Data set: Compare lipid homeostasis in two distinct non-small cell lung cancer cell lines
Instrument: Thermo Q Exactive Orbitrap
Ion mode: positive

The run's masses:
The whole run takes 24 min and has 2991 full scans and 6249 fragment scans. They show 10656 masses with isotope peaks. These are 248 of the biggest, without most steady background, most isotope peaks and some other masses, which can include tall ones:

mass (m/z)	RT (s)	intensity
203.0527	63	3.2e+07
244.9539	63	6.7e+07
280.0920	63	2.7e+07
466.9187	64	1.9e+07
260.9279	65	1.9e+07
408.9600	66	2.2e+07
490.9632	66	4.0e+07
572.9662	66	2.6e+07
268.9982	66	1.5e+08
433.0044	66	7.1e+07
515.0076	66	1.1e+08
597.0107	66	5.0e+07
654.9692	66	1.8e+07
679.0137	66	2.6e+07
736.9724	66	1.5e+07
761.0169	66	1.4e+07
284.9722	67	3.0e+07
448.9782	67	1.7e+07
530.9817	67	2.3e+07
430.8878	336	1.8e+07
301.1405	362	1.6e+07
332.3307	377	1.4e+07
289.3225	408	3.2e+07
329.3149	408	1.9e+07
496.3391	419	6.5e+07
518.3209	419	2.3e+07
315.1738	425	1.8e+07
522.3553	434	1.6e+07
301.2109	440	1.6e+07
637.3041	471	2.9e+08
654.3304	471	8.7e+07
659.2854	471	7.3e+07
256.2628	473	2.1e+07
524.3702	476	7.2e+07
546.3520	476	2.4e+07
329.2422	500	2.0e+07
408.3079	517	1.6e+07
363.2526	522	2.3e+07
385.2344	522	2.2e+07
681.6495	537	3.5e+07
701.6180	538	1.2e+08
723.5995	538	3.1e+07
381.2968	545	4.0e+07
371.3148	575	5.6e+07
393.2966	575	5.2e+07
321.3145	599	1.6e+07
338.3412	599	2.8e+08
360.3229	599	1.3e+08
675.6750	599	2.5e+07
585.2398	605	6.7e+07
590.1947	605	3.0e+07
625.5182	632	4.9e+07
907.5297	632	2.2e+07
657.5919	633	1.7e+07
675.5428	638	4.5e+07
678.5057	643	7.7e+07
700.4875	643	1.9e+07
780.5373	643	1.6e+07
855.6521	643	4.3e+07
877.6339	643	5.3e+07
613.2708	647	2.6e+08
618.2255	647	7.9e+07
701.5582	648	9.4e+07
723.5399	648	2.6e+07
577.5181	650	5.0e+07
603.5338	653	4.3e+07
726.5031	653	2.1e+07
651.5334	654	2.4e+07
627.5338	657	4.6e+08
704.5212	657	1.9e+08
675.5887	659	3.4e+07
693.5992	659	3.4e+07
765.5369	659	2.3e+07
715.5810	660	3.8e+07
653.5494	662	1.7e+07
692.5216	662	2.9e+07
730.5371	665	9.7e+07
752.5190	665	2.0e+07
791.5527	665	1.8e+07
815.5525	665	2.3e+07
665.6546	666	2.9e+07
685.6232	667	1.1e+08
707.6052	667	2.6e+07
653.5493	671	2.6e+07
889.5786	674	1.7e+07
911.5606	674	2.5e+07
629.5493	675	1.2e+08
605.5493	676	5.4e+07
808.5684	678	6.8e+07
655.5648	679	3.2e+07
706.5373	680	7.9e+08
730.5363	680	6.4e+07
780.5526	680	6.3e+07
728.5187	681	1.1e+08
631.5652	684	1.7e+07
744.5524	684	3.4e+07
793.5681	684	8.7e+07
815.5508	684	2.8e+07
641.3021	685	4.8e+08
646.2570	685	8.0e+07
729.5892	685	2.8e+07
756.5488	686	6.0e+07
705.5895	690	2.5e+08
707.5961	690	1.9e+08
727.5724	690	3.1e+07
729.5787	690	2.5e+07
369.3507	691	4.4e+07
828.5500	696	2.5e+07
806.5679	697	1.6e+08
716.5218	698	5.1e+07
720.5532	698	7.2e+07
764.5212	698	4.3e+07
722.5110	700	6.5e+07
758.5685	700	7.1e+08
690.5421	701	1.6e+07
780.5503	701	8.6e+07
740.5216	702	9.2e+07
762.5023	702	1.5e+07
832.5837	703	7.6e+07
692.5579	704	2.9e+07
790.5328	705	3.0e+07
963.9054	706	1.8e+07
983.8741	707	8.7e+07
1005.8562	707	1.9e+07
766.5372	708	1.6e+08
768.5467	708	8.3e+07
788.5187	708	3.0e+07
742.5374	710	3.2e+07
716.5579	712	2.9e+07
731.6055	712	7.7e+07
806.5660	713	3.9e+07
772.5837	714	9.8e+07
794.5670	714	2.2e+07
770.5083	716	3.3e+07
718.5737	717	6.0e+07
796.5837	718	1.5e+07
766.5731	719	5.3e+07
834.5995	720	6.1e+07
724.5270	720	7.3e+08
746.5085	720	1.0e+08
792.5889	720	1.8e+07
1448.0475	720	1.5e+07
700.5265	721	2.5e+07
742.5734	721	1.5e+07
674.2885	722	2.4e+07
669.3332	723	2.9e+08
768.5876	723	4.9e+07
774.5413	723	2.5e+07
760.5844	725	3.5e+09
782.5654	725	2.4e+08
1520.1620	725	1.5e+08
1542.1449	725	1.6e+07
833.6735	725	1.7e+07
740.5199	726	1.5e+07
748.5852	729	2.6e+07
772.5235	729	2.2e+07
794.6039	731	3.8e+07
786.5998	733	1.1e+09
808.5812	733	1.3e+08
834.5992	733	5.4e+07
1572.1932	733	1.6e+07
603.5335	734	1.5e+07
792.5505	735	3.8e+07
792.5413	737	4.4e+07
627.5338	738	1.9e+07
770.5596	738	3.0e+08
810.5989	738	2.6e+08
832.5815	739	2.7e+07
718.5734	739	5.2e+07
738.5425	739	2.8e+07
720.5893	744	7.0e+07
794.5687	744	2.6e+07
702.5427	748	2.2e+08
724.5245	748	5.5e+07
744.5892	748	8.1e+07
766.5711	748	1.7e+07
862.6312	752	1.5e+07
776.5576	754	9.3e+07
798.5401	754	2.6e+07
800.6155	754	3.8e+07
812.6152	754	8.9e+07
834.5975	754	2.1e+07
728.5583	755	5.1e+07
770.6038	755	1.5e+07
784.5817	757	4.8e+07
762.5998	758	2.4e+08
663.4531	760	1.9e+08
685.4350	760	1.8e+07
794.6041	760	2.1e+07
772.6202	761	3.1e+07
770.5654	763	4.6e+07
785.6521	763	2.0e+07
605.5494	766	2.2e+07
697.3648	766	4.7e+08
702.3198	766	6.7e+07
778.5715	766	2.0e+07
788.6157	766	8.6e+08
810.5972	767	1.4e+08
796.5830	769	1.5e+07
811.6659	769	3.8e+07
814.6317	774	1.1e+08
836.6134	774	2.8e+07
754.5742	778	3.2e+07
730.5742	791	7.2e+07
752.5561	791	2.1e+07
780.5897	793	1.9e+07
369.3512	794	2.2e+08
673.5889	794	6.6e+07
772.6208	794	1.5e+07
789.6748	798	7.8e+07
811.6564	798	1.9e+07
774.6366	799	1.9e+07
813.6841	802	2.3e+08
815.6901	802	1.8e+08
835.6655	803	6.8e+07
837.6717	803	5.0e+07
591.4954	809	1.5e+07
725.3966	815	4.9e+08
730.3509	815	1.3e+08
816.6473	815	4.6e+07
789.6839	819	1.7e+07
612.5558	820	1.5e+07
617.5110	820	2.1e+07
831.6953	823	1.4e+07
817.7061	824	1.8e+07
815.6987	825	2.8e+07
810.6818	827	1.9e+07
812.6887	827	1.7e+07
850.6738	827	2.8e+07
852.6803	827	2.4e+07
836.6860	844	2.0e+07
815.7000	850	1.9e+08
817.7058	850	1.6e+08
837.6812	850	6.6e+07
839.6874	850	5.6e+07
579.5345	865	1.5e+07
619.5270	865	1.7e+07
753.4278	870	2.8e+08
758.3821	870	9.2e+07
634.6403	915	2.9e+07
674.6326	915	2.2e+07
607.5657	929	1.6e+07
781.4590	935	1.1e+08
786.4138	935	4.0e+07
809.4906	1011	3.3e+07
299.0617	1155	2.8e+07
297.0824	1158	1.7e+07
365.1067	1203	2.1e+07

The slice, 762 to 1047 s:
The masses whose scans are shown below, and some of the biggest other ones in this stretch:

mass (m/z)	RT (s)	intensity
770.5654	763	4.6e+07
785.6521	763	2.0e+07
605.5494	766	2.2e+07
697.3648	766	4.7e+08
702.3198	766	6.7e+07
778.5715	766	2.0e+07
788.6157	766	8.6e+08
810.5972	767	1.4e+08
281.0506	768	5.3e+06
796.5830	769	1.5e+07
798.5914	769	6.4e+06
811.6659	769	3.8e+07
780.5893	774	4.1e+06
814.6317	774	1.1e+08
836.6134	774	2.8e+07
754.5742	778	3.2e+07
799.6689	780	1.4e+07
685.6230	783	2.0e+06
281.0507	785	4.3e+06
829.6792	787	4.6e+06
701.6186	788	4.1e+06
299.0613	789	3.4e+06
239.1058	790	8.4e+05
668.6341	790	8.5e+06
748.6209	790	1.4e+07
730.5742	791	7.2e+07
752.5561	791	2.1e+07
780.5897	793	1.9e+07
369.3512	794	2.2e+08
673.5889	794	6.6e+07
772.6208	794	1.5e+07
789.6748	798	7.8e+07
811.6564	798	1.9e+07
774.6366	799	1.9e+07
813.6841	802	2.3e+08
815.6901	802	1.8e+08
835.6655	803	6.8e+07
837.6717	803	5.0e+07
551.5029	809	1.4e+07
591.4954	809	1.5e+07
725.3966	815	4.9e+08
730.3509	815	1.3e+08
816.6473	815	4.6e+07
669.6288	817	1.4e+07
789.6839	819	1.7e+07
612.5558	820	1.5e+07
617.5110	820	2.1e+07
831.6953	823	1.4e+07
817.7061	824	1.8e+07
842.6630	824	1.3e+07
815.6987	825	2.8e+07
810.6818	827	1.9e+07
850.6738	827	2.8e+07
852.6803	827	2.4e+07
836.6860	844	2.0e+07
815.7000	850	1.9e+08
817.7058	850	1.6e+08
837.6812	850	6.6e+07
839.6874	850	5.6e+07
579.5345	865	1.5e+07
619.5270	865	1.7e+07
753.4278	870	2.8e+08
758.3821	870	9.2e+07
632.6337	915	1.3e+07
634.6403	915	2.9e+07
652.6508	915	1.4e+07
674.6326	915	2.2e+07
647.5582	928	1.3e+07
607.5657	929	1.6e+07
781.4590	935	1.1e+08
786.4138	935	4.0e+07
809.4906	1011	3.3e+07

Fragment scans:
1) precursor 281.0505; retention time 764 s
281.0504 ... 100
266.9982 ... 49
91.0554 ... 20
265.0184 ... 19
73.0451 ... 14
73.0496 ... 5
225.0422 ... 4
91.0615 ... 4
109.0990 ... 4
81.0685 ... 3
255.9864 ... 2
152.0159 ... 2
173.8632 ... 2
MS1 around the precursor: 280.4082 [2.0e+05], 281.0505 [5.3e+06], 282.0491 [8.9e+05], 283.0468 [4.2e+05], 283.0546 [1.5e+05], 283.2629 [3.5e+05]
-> Likely siloxane background ion.

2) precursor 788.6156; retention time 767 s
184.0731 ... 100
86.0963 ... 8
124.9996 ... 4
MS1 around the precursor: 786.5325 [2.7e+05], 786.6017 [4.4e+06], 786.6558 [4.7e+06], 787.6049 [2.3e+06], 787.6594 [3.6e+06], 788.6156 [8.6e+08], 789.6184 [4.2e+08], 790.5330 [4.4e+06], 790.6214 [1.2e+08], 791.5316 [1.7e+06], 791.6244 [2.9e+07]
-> [M+H]+ of PC 36:1, C44H86NO8P.

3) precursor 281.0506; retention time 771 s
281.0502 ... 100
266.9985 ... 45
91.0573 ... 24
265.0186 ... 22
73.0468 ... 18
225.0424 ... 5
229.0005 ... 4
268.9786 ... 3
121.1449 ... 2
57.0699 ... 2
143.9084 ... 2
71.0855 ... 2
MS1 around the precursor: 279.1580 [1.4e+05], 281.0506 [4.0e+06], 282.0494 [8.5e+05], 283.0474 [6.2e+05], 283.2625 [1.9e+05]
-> Likely siloxane background ion.

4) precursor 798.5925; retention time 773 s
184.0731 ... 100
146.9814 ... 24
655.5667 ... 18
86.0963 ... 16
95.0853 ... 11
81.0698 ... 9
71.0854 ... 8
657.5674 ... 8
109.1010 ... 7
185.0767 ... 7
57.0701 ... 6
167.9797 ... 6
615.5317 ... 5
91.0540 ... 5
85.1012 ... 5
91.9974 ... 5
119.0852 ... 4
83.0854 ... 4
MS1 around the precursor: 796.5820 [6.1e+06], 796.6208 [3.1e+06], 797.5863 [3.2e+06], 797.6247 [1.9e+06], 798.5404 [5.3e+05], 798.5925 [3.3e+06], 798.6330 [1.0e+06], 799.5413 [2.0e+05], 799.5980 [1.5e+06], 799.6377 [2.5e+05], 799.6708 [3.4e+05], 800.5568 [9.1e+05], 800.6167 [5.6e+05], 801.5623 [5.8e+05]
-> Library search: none. No confident formula. By mass alone: 109.1010 C8H13+, 95.0853 C7H11+, 86.0963 C5H12N+, 81.0698 C6H9+, 71.0854 C5H11+.

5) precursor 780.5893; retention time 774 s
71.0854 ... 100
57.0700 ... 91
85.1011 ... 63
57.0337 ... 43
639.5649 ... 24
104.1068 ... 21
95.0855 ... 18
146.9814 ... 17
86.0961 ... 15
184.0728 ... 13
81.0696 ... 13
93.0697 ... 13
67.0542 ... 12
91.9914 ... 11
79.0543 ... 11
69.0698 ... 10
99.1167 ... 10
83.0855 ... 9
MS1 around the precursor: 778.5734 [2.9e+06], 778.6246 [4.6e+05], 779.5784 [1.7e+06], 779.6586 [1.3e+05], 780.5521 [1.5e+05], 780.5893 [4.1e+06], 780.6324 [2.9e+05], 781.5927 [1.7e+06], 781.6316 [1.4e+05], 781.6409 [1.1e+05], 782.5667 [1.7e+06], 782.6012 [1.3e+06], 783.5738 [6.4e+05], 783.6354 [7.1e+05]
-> Best ion formula, uncertain: C45H83NO7P+. Likely class: Glycerophospholipids.

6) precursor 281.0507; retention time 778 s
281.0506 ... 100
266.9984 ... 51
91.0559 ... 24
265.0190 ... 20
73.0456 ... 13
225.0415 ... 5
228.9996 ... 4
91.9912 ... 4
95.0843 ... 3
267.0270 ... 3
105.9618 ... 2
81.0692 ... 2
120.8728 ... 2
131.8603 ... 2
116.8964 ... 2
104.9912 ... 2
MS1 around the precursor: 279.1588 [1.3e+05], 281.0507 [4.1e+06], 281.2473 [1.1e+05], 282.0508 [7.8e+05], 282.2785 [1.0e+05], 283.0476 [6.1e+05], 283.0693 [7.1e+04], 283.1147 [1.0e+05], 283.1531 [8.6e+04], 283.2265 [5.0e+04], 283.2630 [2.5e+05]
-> Likely siloxane background ion.

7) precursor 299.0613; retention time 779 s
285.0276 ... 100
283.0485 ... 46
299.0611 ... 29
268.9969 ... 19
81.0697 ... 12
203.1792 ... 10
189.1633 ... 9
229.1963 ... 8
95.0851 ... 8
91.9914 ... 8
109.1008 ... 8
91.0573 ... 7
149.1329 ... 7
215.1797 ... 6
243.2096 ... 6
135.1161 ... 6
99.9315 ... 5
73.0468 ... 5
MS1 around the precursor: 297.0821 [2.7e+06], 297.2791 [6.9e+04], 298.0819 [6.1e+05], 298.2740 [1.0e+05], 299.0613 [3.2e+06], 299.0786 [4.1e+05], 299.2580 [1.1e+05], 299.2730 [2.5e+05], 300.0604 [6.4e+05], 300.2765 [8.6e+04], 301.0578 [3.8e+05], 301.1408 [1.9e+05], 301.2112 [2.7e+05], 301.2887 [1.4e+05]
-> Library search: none. No confident formula. By mass alone: 95.0851 C7H11+, 81.0697 C6H9+.

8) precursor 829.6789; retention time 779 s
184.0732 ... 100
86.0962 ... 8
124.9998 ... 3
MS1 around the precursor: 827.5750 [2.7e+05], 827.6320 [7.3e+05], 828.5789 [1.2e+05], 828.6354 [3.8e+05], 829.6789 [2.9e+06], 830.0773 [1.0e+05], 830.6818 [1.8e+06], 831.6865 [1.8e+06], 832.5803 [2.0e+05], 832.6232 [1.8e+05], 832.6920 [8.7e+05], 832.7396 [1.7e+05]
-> Best ion formula, uncertain: C47H94N2O7P+.

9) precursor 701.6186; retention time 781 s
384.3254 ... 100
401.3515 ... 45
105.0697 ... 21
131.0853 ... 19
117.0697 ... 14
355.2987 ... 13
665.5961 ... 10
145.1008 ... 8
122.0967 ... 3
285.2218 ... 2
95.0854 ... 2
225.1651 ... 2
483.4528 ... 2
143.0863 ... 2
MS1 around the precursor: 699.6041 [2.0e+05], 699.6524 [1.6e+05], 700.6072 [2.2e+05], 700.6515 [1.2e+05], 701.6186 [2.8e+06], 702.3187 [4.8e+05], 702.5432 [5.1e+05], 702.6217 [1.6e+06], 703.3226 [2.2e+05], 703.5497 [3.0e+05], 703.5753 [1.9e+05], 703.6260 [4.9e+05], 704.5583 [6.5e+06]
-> Best ion formula, uncertain: C44H81N2O4+. Likely class: Fatty Acyls.
Ranked candidates for C44H80N2O4 [M+H]+: CCCCCCC(O)CCCCCCCCCCC(=O)NCc1cccc(CNC(=O)CCCCCCCCCCC(O)CCCCCC)c1: 0.47; none of these: 0.53

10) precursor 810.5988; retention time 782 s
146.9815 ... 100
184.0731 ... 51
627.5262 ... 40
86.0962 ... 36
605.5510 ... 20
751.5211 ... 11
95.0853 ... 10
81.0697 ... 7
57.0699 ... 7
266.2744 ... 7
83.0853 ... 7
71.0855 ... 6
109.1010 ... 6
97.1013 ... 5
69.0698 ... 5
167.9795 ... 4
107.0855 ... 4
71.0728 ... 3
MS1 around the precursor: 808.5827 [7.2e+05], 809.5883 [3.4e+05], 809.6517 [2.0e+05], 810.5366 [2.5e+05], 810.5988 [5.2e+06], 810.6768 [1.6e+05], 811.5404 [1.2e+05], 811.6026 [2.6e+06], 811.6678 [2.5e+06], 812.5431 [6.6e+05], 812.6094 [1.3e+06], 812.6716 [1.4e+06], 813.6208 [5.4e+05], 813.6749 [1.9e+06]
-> This mass peaks at the same time as that of scan 2, and the two masses fit one molecule, C44H86NO8P, as [M+H]+ there and [M+Na]+ here. Likely the lipid PC 36:1 (C44H86NO8P, [M+Na]+). Another ion of the same compound would help confirm this.

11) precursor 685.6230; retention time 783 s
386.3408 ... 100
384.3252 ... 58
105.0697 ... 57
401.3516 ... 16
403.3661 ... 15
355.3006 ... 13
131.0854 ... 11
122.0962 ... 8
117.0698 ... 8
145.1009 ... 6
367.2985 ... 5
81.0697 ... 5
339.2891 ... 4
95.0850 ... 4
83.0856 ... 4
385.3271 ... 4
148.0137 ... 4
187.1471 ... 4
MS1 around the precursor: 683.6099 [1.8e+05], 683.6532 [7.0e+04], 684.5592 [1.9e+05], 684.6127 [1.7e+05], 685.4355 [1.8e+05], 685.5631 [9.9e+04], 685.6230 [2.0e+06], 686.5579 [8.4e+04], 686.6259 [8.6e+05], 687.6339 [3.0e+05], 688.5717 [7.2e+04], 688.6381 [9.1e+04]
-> Best ion formula, uncertain: C44H81N2O3+.
Ranked candidates for C44H80N2O3 [M+H]+: CCCCCCCCCCCCCCCCCC(=O)NCc1cccc(CNC(=O)CCCCCCCCCCC(O)CCCCCC)c1: 0.15; CCCCCCCCCCCCCCCCCC(=O)NCc1ccc(CNC(=O)CCCCCCCCCCC(O)CCCCCC)cc1 (in silico): 0.04; none of these: 0.81

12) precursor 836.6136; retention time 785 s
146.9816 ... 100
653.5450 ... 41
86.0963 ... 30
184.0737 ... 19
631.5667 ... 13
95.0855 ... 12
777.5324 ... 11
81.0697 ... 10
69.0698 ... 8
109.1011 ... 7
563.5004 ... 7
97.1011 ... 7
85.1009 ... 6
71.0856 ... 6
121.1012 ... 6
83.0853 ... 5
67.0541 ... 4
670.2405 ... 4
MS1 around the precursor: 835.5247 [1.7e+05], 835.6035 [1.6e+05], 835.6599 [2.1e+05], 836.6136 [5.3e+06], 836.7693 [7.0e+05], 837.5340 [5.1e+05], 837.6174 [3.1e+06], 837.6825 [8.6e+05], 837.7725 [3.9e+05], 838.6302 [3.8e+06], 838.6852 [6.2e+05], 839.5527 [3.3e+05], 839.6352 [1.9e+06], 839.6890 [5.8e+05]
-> Likely formula C46H88NO8P ([M+Na]+, ion C46H88NNaO8P+). Likely class: Glycerophospholipids.

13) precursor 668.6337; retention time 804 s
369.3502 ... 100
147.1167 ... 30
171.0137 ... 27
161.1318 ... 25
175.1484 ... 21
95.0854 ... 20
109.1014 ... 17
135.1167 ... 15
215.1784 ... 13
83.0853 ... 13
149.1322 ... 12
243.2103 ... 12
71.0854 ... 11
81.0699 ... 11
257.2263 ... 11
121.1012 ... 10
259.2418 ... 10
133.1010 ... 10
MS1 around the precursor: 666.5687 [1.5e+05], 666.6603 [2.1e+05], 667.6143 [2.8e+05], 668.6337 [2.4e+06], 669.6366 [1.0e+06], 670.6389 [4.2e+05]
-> cholesteryl ester; CE 18:1; C45H78O2; [M+NH4]+. Double-bond position and branching are not determined.

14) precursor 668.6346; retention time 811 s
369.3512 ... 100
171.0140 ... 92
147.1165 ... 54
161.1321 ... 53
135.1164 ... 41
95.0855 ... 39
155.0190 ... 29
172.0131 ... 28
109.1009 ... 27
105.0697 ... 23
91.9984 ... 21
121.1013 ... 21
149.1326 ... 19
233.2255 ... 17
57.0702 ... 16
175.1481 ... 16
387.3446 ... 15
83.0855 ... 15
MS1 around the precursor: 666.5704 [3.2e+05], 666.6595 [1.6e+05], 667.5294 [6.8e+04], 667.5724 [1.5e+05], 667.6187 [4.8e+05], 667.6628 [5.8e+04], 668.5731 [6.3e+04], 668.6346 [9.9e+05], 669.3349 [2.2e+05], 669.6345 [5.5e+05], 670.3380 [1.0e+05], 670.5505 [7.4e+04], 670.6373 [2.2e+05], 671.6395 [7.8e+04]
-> CE 18:1, C45H78O2, [M+NH4]+; cholesteryl ester by its class-specific fragments.

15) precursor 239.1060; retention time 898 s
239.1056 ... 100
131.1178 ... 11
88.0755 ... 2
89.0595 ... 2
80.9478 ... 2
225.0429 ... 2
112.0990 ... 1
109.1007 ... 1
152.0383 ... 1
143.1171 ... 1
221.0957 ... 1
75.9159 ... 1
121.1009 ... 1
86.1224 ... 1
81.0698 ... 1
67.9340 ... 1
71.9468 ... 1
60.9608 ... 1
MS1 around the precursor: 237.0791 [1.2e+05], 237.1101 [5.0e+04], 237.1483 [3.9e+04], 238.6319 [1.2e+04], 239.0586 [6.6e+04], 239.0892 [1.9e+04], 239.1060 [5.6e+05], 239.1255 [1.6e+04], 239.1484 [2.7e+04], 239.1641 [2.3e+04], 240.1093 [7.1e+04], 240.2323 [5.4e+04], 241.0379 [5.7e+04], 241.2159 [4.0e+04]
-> [M+H]+ of C8H18N2O4S: 4-(2-Hydroxyethyl)-1-piperazineethanesulfonic acid, O=S(=O)(O)CCN1CCN(CCO)CC1. Likely class: Diazinanes.
Ranked candidates for C8H18N2O4S [M+H]+: 4-(2-Hydroxyethyl)-1-piperazineethanesulfonic acid, O=S(=O)(O)CCN1CCN(CCO)CC1: 0.96; none of these: 0.04

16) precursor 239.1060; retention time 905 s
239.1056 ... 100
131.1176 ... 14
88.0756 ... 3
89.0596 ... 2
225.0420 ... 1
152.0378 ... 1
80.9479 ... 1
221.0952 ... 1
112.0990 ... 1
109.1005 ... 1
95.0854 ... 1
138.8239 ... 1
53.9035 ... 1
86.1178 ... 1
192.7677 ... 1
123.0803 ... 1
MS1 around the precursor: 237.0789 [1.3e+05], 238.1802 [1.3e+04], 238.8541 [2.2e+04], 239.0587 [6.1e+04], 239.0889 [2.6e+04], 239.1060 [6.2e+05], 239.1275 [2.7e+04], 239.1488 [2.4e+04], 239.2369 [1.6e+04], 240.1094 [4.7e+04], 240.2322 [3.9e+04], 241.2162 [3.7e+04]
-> [M+H]+ of C8H18N2O4S: 4-(2-Hydroxyethyl)-1-piperazineethanesulfonic acid, O=S(=O)(O)CCN1CCN(CCO)CC1. Likely class: Diazinanes.
Ranked candidates for C8H18N2O4S [M+H]+: 4-(2-Hydroxyethyl)-1-piperazineethanesulfonic acid, O=S(=O)(O)CCN1CCN(CCO)CC1: 0.98; none of these: 0.02

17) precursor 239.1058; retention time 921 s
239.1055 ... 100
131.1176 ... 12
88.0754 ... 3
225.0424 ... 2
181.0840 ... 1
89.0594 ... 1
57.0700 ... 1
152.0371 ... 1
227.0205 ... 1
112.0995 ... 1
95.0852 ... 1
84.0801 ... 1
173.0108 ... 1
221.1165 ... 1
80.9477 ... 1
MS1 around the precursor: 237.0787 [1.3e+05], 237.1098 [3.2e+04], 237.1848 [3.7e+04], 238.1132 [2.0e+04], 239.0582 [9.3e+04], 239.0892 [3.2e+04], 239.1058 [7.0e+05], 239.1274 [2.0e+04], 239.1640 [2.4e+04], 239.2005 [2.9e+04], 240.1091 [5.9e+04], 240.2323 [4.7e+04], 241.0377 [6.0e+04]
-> [M+H]+ of C8H18N2O4S: 4-(2-Hydroxyethyl)-1-piperazineethanesulfonic acid, O=S(=O)(O)CCN1CCN(CCO)CC1. Likely class: Diazinanes.
Ranked candidates for C8H18N2O4S [M+H]+: 4-(2-Hydroxyethyl)-1-piperazineethanesulfonic acid, O=S(=O)(O)CCN1CCN(CCO)CC1: 0.96; none of these: 0.04

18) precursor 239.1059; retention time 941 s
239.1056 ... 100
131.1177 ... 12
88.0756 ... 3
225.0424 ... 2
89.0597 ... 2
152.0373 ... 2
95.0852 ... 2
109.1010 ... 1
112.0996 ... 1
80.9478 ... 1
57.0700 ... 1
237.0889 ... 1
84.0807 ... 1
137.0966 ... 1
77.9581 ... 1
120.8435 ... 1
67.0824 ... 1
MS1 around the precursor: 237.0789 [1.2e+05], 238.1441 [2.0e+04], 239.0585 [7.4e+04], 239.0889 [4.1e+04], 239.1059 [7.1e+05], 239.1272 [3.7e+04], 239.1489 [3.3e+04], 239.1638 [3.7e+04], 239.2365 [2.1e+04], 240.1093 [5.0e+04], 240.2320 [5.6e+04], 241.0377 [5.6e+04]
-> [M+H]+ of C8H18N2O4S: 4-(2-Hydroxyethyl)-1-piperazineethanesulfonic acid, O=S(=O)(O)CCN1CCN(CCO)CC1. Likely class: Diazinanes.
Ranked candidates for C8H18N2O4S [M+H]+: 4-(2-Hydroxyethyl)-1-piperazineethanesulfonic acid, O=S(=O)(O)CCN1CCN(CCO)CC1: 0.95; none of these: 0.05

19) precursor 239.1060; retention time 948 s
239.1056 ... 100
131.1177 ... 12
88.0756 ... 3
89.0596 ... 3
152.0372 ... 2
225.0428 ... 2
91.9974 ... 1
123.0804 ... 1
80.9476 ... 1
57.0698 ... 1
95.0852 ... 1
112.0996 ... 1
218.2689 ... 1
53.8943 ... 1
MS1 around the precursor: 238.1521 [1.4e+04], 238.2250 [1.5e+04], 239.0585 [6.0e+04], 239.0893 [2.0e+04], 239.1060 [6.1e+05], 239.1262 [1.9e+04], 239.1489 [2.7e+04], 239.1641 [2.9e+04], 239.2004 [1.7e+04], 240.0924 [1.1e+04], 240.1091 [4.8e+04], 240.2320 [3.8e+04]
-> [M+H]+ of C8H18N2O4S: 4-(2-Hydroxyethyl)-1-piperazineethanesulfonic acid, O=S(=O)(O)CCN1CCN(CCO)CC1. Likely class: Diazinanes.
Ranked candidates for C8H18N2O4S [M+H]+: 4-(2-Hydroxyethyl)-1-piperazineethanesulfonic acid, O=S(=O)(O)CCN1CCN(CCO)CC1: 0.97; none of these: 0.03

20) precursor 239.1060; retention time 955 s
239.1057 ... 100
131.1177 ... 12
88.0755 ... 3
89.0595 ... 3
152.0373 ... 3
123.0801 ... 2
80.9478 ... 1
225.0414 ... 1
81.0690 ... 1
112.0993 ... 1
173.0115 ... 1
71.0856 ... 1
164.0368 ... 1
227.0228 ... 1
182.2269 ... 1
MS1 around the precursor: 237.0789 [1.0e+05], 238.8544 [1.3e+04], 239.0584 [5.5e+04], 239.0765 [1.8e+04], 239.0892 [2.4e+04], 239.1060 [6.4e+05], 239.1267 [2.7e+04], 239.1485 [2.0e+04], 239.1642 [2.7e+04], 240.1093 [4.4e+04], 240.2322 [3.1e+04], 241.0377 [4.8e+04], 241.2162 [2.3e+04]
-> [M+H]+ of C8H18N2O4S: 4-(2-Hydroxyethyl)-1-piperazineethanesulfonic acid, O=S(=O)(O)CCN1CCN(CCO)CC1. Likely class: Diazinanes.
Ranked candidates for C8H18N2O4S [M+H]+: 4-(2-Hydroxyethyl)-1-piperazineethanesulfonic acid, O=S(=O)(O)CCN1CCN(CCO)CC1: 0.97; none of these: 0.03

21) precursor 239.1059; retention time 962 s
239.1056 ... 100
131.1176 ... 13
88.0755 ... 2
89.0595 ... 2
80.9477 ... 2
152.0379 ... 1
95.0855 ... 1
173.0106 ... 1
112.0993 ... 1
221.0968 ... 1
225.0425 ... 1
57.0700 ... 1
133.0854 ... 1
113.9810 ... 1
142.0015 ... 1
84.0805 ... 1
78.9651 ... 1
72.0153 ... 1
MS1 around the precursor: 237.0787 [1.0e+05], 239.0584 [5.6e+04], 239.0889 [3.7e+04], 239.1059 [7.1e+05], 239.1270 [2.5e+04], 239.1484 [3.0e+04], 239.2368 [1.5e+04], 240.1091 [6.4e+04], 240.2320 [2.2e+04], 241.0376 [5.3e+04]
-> [M+H]+ of C8H18N2O4S: 4-(2-Hydroxyethyl)-1-piperazineethanesulfonic acid, O=S(=O)(O)CCN1CCN(CCO)CC1. Likely class: Diazinanes.
Ranked candidates for C8H18N2O4S [M+H]+: 4-(2-Hydroxyethyl)-1-piperazineethanesulfonic acid, O=S(=O)(O)CCN1CCN(CCO)CC1: 0.96; none of these: 0.04

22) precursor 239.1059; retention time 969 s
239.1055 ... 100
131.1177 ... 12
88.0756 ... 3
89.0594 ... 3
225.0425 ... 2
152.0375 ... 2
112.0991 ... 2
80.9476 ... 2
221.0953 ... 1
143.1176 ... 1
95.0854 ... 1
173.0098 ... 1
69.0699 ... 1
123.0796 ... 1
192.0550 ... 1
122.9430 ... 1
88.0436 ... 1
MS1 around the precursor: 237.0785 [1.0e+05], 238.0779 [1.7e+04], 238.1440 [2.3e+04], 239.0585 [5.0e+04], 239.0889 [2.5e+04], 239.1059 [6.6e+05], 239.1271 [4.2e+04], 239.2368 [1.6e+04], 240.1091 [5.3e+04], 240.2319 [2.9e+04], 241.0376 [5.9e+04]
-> [M+H]+ of C8H18N2O4S: 4-(2-Hydroxyethyl)-1-piperazineethanesulfonic acid, O=S(=O)(O)CCN1CCN(CCO)CC1. Likely class: Diazinanes.
Ranked candidates for C8H18N2O4S [M+H]+: 4-(2-Hydroxyethyl)-1-piperazineethanesulfonic acid, O=S(=O)(O)CCN1CCN(CCO)CC1: 0.97; none of these: 0.03

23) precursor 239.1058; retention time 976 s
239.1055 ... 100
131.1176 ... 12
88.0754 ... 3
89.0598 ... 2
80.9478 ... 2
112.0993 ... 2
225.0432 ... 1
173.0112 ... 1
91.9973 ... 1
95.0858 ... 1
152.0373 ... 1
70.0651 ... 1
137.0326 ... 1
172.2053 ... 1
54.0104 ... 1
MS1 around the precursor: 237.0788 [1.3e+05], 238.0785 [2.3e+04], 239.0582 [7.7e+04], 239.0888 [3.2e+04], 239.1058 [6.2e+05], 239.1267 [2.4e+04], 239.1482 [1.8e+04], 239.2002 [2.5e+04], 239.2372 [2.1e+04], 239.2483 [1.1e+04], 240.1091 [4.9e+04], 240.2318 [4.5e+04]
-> [M+H]+ of C8H18N2O4S: 4-(2-Hydroxyethyl)-1-piperazineethanesulfonic acid, O=S(=O)(O)CCN1CCN(CCO)CC1. Likely class: Diazinanes.
Ranked candidates for C8H18N2O4S [M+H]+: 4-(2-Hydroxyethyl)-1-piperazineethanesulfonic acid, O=S(=O)(O)CCN1CCN(CCO)CC1: 0.96; none of these: 0.04

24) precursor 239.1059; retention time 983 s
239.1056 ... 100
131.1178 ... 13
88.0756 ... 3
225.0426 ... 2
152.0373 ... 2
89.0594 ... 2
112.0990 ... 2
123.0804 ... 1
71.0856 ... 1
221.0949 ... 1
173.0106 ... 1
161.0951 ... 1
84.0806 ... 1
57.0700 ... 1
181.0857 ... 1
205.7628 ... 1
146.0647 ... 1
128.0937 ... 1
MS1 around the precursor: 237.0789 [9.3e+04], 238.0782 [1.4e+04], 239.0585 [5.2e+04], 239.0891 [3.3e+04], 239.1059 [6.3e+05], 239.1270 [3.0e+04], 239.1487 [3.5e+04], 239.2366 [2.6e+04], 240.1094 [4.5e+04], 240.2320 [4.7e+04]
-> [M+H]+ of C8H18N2O4S: 4-(2-Hydroxyethyl)-1-piperazineethanesulfonic acid, O=S(=O)(O)CCN1CCN(CCO)CC1. Likely class: Diazinanes.
Ranked candidates for C8H18N2O4S [M+H]+: 4-(2-Hydroxyethyl)-1-piperazineethanesulfonic acid, O=S(=O)(O)CCN1CCN(CCO)CC1: 0.96; none of these: 0.04

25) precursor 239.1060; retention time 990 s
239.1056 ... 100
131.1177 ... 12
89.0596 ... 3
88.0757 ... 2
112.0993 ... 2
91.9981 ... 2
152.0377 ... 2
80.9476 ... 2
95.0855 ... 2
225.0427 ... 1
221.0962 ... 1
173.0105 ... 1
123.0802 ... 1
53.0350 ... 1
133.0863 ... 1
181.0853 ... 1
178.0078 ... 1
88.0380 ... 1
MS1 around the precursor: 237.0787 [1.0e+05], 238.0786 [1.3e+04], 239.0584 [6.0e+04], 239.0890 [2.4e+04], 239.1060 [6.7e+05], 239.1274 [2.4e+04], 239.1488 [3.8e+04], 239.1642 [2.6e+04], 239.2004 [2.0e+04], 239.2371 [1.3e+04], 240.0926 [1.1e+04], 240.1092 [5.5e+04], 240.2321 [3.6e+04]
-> [M+H]+ of C8H18N2O4S: 4-(2-Hydroxyethyl)-1-piperazineethanesulfonic acid, O=S(=O)(O)CCN1CCN(CCO)CC1. Likely class: Diazinanes.
Ranked candidates for C8H18N2O4S [M+H]+: 4-(2-Hydroxyethyl)-1-piperazineethanesulfonic acid, O=S(=O)(O)CCN1CCN(CCO)CC1: 0.96; none of these: 0.04

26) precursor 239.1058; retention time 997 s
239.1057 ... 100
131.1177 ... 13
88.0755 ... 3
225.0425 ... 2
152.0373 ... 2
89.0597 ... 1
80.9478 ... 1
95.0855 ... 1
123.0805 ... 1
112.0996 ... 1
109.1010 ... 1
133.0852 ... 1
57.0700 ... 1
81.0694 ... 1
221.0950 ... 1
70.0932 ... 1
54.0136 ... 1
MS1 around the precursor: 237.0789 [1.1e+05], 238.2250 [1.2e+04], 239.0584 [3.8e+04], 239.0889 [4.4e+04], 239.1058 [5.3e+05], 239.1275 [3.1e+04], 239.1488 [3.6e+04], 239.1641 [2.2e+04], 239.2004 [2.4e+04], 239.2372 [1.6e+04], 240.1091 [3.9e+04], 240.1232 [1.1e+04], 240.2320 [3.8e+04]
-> [M+H]+ of C8H18N2O4S: 4-(2-Hydroxyethyl)-1-piperazineethanesulfonic acid, O=S(=O)(O)CCN1CCN(CCO)CC1. Likely class: Diazinanes.
Ranked candidates for C8H18N2O4S [M+H]+: 4-(2-Hydroxyethyl)-1-piperazineethanesulfonic acid, O=S(=O)(O)CCN1CCN(CCO)CC1: 0.97; none of these: 0.03

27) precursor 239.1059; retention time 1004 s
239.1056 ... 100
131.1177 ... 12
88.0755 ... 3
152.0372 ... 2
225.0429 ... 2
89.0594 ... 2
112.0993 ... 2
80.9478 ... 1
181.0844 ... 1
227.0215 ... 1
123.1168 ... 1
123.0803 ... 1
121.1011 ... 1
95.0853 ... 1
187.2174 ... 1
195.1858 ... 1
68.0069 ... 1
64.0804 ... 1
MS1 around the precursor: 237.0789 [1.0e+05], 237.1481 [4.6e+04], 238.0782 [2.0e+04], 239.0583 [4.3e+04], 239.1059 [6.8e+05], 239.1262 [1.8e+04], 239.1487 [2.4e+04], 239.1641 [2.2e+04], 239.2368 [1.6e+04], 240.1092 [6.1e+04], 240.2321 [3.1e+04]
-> [M+H]+ of C8H18N2O4S: 4-(2-Hydroxyethyl)-1-piperazineethanesulfonic acid, O=S(=O)(O)CCN1CCN(CCO)CC1. Likely class: Diazinanes.
Ranked candidates for C8H18N2O4S [M+H]+: 4-(2-Hydroxyethyl)-1-piperazineethanesulfonic acid, O=S(=O)(O)CCN1CCN(CCO)CC1: 0.96; none of these: 0.04

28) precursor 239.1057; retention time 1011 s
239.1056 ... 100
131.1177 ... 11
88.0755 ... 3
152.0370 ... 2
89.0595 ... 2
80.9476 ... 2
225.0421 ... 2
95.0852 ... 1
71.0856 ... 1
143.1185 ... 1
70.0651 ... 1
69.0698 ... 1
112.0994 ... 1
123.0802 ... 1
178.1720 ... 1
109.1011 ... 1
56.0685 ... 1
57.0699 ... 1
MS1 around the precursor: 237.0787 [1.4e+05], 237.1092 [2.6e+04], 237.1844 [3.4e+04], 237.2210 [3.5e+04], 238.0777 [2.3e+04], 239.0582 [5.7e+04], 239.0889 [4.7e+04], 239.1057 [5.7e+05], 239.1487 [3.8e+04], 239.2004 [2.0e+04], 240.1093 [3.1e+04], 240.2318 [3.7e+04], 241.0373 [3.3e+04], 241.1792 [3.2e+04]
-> [M+H]+ of C8H18N2O4S: 4-(2-Hydroxyethyl)-1-piperazineethanesulfonic acid, O=S(=O)(O)CCN1CCN(CCO)CC1. Likely class: Diazinanes.
Ranked candidates for C8H18N2O4S [M+H]+: 4-(2-Hydroxyethyl)-1-piperazineethanesulfonic acid, O=S(=O)(O)CCN1CCN(CCO)CC1: 0.96; none of these: 0.04

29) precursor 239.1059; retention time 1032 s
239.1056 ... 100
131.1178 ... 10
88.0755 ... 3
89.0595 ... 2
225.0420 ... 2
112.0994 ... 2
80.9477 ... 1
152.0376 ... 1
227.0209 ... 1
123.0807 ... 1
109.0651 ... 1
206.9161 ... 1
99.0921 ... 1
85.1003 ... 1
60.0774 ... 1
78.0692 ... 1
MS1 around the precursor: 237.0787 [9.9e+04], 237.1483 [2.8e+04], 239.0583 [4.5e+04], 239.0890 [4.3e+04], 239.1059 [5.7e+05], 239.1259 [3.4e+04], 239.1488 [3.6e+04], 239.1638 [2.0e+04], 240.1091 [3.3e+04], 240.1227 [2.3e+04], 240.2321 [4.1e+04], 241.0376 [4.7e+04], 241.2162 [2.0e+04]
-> [M+H]+ of C8H18N2O4S: 4-(2-Hydroxyethyl)-1-piperazineethanesulfonic acid, O=S(=O)(O)CCN1CCN(CCO)CC1. Likely class: Diazinanes.
Ranked candidates for C8H18N2O4S [M+H]+: 4-(2-Hydroxyethyl)-1-piperazineethanesulfonic acid, O=S(=O)(O)CCN1CCN(CCO)CC1: 0.96; none of these: 0.04

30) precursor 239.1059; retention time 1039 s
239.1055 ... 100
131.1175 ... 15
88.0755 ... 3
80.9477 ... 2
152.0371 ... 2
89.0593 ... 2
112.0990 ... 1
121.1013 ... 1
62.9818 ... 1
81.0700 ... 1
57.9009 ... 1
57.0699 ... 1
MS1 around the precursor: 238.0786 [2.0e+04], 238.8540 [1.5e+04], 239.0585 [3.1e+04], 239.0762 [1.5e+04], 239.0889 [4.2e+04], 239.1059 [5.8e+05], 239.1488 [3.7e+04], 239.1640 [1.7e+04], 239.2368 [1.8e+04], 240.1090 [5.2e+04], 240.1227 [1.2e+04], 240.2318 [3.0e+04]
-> [M+H]+ of C8H18N2O4S: 4-(2-Hydroxyethyl)-1-piperazineethanesulfonic acid, O=S(=O)(O)CCN1CCN(CCO)CC1. Likely class: Diazinanes.
Ranked candidates for C8H18N2O4S [M+H]+: 4-(2-Hydroxyethyl)-1-piperazineethanesulfonic acid, O=S(=O)(O)CCN1CCN(CCO)CC1: 0.97; none of these: 0.03

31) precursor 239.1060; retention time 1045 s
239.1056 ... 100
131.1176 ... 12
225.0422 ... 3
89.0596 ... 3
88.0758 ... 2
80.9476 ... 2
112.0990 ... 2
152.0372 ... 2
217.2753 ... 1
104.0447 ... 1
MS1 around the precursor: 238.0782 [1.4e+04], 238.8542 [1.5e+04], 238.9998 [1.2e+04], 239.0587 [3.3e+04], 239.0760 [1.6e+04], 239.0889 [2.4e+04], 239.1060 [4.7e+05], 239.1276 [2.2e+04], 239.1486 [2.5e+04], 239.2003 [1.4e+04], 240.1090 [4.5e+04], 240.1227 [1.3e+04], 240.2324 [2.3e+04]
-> [M+H]+ of C8H18N2O4S: 4-(2-Hydroxyethyl)-1-piperazineethanesulfonic acid, O=S(=O)(O)CCN1CCN(CCO)CC1. Likely class: Diazinanes.
Ranked candidates for C8H18N2O4S [M+H]+: 4-(2-Hydroxyethyl)-1-piperazineethanesulfonic acid, O=S(=O)(O)CCN1CCN(CCO)CC1: 0.98; none of these: 0.02

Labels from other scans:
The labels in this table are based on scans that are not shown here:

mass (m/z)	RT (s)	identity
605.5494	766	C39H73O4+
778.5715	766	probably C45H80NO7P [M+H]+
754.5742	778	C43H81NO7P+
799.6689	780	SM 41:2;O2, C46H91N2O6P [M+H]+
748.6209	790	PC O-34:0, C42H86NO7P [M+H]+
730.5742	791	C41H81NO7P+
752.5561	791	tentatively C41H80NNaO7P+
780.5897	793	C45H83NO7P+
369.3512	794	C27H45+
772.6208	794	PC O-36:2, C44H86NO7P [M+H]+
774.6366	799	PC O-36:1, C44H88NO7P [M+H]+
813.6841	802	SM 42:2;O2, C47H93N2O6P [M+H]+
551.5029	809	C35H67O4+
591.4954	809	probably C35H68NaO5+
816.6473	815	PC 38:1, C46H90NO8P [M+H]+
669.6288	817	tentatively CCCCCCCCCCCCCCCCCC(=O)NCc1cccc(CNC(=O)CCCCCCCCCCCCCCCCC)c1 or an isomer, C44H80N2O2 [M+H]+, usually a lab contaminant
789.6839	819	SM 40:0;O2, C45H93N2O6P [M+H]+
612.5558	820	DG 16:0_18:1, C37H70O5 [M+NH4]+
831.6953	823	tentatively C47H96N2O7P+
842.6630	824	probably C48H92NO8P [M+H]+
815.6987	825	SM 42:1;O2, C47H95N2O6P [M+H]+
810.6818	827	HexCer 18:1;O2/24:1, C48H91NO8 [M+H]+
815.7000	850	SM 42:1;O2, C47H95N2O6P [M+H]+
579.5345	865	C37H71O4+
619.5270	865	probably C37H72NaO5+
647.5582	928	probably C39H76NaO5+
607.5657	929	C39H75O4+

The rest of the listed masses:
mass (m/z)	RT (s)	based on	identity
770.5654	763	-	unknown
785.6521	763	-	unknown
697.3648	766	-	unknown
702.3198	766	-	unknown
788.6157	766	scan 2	PC 36:1, C44H86NO8P [M+H]+
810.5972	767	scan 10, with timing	probably [M+Na]+ of the molecule that gives 788.6157 (PC 36:1)
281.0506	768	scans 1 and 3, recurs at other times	probably a siloxane background ion (perhaps background, or a peak's tail)
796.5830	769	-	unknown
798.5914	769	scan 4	unknown
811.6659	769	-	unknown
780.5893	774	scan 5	tentatively C45H83NO7P+
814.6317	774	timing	probably [M+H]+ of the molecule that gives 836.6134 (C46H88NO8P)
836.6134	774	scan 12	probably C46H88NO8P [M+Na]+
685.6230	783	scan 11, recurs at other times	tentatively C44H81N2O3+ (perhaps background, or a peak's tail)
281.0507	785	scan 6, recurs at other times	probably a siloxane background ion (perhaps background, or a peak's tail)
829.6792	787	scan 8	tentatively C47H94N2O7P+
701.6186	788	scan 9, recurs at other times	tentatively C44H81N2O4+ (perhaps background, or a peak's tail)
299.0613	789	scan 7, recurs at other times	unknown (perhaps background, or a peak's tail)
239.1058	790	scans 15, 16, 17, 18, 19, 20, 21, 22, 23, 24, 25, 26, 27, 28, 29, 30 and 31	4-(2-Hydroxyethyl)-1-piperazineethanesulfonic acid, C8H18N2O4S [M+H]+, usually a lab contaminant
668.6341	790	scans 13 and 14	CE 18:1, C45H78O2 [M+NH4]+
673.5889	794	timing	probably [M+Na]+ of the molecule that gives 668.6341 (CE 18:1)
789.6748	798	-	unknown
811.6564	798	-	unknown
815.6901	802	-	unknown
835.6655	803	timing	probably [M+Na]+ of the molecule that gives 813.6841 (SM 42:2;O2)
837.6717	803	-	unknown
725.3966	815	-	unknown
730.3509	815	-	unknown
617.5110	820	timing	probably [M+Na]+ of the molecule that gives 612.5558 (DG 16:0_18:1)
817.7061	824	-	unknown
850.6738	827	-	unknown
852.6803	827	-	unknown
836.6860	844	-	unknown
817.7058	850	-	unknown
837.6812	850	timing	probably [M+Na]+ of the molecule that gives 815.7000 (SM 42:1;O2)
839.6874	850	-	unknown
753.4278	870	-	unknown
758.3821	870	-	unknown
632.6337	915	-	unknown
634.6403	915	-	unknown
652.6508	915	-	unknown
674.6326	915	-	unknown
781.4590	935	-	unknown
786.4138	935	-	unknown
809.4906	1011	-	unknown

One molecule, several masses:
- At 766 s, 2 masses probably come from one molecule, PC 36:1 (C44H86NO8P): 788.6157 [M+H]+ and 810.5972 [M+Na]+.
- At 774 s, 2 masses probably come from one molecule, C46H88NO8P: 836.6134 [M+Na]+ and 814.6317 [M+H]+.
- At 790 s, 2 masses probably come from one molecule, CE 18:1 (C45H78O2): 668.6341 [M+NH4]+ and 673.5889 [M+Na]+.
- At 802 s, 2 masses probably come from one molecule, SM 42:2;O2 (C47H93N2O6P): 813.6841 [M+H]+ and 835.6655 [M+Na]+.
- At 820 s, 2 masses probably come from one molecule, DG 16:0_18:1 (C37H70O5): 612.5558 [M+NH4]+ and 617.5110 [M+Na]+.
- At 850 s, 2 masses probably come from one molecule, SM 42:1;O2 (C47H95N2O6P): 815.7000 [M+H]+ and 837.6812 [M+Na]+.